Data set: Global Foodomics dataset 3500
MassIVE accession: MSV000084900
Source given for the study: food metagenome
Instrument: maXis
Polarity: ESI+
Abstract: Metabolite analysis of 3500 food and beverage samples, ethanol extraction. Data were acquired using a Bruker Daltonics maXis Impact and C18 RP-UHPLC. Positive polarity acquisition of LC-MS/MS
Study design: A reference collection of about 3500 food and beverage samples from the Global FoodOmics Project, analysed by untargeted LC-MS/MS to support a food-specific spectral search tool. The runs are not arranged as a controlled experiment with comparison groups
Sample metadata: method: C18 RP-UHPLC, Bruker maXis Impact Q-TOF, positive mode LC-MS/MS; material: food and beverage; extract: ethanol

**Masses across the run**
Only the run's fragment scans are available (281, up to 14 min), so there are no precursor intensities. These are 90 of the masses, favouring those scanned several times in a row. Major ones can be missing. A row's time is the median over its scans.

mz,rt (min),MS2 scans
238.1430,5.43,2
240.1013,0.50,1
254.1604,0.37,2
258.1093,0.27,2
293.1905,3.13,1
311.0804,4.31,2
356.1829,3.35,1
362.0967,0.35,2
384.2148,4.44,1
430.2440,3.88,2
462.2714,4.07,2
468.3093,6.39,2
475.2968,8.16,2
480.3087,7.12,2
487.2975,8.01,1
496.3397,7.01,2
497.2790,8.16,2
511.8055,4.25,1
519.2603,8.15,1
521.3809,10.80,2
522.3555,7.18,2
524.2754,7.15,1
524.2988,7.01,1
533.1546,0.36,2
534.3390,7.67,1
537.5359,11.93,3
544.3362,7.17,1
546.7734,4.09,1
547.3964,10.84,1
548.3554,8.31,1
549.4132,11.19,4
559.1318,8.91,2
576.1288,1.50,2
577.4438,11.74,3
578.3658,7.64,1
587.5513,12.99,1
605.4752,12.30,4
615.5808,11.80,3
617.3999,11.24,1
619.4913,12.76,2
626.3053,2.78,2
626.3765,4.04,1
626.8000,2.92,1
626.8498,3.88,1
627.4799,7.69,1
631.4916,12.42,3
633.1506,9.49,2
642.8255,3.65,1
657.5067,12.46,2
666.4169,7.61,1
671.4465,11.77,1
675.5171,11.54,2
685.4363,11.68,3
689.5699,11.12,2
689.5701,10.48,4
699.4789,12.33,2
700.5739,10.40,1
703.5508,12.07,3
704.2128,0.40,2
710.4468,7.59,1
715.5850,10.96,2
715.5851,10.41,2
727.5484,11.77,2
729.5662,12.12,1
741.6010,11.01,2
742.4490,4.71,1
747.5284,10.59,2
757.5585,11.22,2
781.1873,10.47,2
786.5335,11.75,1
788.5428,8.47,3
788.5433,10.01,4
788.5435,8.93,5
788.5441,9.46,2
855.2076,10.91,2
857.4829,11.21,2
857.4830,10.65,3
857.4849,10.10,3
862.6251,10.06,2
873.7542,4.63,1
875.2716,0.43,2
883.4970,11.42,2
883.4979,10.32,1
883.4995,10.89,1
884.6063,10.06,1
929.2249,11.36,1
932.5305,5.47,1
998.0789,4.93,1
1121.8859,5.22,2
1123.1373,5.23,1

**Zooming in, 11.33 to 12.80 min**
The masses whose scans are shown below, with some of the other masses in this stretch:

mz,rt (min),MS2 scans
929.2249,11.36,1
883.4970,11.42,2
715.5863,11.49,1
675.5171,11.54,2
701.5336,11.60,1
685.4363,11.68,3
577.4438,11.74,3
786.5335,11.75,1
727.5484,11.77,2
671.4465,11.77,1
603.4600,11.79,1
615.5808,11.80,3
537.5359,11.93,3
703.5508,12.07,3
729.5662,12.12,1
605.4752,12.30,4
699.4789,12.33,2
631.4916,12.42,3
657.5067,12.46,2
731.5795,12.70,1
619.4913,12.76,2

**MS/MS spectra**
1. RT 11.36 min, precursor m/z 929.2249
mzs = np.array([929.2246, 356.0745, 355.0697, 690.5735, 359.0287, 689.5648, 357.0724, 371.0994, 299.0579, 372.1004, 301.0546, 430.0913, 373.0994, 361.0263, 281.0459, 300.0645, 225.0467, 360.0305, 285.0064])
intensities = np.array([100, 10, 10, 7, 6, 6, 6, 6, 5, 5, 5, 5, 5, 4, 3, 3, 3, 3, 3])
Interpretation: Likely siloxane background ion.

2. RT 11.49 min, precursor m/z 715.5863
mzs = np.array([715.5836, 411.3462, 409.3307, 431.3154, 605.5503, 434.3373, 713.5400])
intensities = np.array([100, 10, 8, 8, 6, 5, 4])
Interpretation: Likely formula C43H80O6 ([M+Na]+, ion C43H80NaO6+). Likely class: Glycerolipids. This scan alone may not settle the call.
Annotated peaks:
409.3307 C25H45O4+
715.5836 C43H80NaO6+ precursor

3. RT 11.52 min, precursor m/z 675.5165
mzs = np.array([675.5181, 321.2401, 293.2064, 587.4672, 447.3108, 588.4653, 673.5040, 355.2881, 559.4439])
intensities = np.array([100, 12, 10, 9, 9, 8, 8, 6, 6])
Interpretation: Best ion formula, uncertain: C39H72NaO7+. Likely class: Glycerolipids.
Annotated peaks:
293.2064 C16H30NaO3+
587.4672 C37H63O5+
675.5181 C39H72NaO7+ precursor

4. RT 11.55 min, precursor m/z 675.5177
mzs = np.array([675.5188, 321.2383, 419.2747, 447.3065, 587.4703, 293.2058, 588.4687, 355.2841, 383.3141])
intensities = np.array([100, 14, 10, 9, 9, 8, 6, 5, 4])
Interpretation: Best ion formula, uncertain: C39H72NaO7+.
Annotated peaks:
293.2058 C16H30NaO3+
321.2383 C18H34NaO3+
355.2841 C21H39O4+
419.2747 C23H40NaO5+
447.3065 C25H44NaO5+
675.5188 C39H72NaO7+ precursor

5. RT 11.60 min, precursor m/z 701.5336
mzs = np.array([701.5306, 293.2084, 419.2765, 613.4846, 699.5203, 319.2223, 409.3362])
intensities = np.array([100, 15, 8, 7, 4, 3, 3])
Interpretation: Best ion formula, uncertain: C41H74NaO7+.
Annotated peaks:
319.2223 C18H32NaO3+
613.4846 C39H65O5+
701.5306 C41H74NaO7+ precursor

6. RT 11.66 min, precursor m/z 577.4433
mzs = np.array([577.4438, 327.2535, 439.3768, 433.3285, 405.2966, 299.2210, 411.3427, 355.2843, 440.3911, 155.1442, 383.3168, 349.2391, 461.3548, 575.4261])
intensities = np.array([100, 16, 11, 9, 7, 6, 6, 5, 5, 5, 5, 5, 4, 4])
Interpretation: Likely formula C33H62O6 ([M+Na]+, ion C33H62NaO6+). Likely class: Glycerolipids.
Annotated peaks:
299.2210 C17H31O4+
327.2535 C19H35O4+
355.2843 C21H39O4+
383.3168 C23H43O4+
405.2966 C23H42NaO4+
433.3285 C25H46NaO4+
577.4438 C33H62NaO6+ precursor

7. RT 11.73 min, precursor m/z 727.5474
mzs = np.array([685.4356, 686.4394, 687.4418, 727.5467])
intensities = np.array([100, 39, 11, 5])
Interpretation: Best ion formula, uncertain: C43H76NaO7+. This scan alone may not settle the call. Some main peaks are unassigned, so the spectrum may be mixed.

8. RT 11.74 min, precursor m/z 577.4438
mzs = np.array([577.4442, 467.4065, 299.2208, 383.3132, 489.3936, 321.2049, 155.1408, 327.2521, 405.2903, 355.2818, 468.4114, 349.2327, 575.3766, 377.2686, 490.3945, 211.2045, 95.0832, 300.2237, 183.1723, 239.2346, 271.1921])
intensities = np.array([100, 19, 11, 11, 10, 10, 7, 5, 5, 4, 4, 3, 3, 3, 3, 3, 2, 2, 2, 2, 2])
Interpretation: Best ion formula, uncertain: C33H62NaO6+.
Annotated peaks:
183.1723 C12H23O+
211.2045 C14H27O+
239.2346 C16H31O+
299.2208 C17H31O4+
321.2049 C17H30NaO4+
327.2521 C19H35O4+
349.2327 C19H34NaO4+
489.3936 C31H53O4+
577.4442 C33H62NaO6+ precursor

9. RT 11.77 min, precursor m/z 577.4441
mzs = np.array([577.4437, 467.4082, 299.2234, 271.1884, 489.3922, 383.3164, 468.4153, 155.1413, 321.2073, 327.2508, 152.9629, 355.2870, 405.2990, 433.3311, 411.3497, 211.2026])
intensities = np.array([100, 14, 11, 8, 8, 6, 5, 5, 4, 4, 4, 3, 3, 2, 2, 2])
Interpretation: Best ion formula, uncertain: C33H62NaO6+.
Annotated peaks:
155.1413 C10H19O+
383.3164 C23H43O4+
405.2990 C23H42NaO4+
577.4437 C33H62NaO6+ precursor

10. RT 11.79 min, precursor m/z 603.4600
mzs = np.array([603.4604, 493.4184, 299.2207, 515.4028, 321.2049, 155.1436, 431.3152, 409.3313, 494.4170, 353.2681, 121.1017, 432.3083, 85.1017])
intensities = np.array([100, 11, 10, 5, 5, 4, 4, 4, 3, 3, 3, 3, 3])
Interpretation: Best ion formula, uncertain: C35H64NaO6+.
Annotated peaks:
85.1017 C6H13+
121.1017 C9H13+
155.1436 C10H19O+
299.2207 C17H31O4+
353.2681 C21H37O4+
409.3313 C25H45O4+
493.4184 C29H58NaO4+
515.4028 C31H56NaO4+
603.4604 C35H64NaO6+ precursor

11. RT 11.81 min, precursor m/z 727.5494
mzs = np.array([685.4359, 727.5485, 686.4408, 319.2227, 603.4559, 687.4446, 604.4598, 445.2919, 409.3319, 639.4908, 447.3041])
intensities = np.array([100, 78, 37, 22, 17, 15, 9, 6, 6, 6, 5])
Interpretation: Best ion formula, uncertain: C43H76NaO7+. This scan alone may not settle the call. Some main peaks are unassigned, so the spectrum may be mixed.

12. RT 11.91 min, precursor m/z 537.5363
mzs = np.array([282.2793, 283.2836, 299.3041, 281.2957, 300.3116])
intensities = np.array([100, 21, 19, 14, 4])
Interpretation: [M+H]+ of C34H68N2O2; a weak lead is N-[2-(hexadecanoylamino)ethyl]hexadecanamide, CCCCCCCCCCCCCCCC(=O)NCCNC(=O)CCCCCCCCCCCCCCC or something close to it. Likely class: Fatty Acyls.
Annotated peaks:
281.2957 C18H37N2+
282.2793 C18H36NO+
299.3041 C18H39N2O+

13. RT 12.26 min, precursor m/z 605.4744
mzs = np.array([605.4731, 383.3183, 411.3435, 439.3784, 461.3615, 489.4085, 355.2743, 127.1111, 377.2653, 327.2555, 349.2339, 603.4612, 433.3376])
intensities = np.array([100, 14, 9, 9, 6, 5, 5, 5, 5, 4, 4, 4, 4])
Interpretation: Composition C35H66NaO6+; not identified further. Likely class: Glycerolipids.
Annotated peaks:
127.1111 C8H15O+
349.2339 C19H34NaO4+
377.2653 C21H38NaO4+
439.3784 C27H51O4+
461.3615 C27H50NaO4+
605.4731 C35H66NaO6+ precursor

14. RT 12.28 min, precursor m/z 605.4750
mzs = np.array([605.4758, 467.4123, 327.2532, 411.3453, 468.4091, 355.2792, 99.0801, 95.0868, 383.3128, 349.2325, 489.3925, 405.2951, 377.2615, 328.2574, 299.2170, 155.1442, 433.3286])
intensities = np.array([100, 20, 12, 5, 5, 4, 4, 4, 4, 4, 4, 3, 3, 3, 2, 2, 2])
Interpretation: Composition C35H66NaO6+; not identified further. Likely class: Glycerolipids.
Annotated peaks:
99.0801 C6H11O+
299.2170 C15H32NaO4+
327.2532 C19H35O4+
349.2325 C19H34NaO4+
355.2792 C19H40NaO4+
405.2951 C23H42NaO4+
433.3286 C25H46NaO4+
489.3925 C29H54NaO4+
605.4758 C35H66NaO6+ precursor

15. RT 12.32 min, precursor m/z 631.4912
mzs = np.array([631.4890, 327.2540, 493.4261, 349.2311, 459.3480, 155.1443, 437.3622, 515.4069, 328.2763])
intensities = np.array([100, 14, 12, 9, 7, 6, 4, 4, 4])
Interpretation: Best ion formula, uncertain: C37H68NaO6+.
Annotated peaks:
327.2540 C19H35O4+
328.2763 C23H36O+•
349.2311 C19H34NaO4+
437.3622 C27H49O4+
493.4261 C31H57O4+
515.4069 C31H56NaO4+
631.4890 C37H68NaO6+ precursor

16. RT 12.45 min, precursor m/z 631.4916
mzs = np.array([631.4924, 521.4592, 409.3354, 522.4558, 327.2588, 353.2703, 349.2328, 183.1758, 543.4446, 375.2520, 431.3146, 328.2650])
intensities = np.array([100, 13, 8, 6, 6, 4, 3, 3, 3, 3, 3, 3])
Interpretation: Best ion formula, uncertain: C37H68NaO6+. This scan alone may not settle the call.

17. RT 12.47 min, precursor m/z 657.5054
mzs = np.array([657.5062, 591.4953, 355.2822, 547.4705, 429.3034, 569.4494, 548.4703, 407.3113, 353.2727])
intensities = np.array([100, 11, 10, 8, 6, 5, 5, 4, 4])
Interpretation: Best ion formula, uncertain: C39H70NaO6+.
Annotated peaks:
569.4494 C35H62NaO4+
657.5062 C39H70NaO6+ precursor

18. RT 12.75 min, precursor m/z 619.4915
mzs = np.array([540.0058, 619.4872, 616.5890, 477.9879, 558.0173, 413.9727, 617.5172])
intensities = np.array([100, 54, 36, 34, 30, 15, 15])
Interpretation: Composition C36H68NaO6+; not identified further. This scan alone may not settle the call. Some main peaks are unassigned, so the spectrum may be mixed.

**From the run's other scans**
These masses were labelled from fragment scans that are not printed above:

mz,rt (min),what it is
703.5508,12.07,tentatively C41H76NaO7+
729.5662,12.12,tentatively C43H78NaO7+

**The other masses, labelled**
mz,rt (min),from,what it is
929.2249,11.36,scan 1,probably a siloxane background ion
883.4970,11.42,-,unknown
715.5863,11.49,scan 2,probably C43H80O6 [M+Na]+
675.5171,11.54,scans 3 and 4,tentatively C39H72NaO7+
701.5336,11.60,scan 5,tentatively C41H74NaO7+
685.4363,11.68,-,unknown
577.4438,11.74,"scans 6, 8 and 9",probably C33H62O6 [M+Na]+
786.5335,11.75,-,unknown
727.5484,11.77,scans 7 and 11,tentatively C43H76NaO7+ (the spectrum may be mixed)
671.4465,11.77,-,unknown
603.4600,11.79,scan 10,tentatively C35H64NaO6+
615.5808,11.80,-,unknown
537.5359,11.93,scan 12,"tentatively N-[2-(hexadecanoylamino)ethyl]hexadecanamide or an isomer, C34H68N2O2 [M+H]+, usually a lab contaminant"
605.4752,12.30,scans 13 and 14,C35H66NaO6+
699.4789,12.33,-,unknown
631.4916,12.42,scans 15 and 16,tentatively C37H68NaO6+
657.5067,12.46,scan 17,tentatively C39H70NaO6+
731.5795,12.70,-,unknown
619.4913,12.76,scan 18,probably C36H68NaO6+ (the spectrum may be mixed)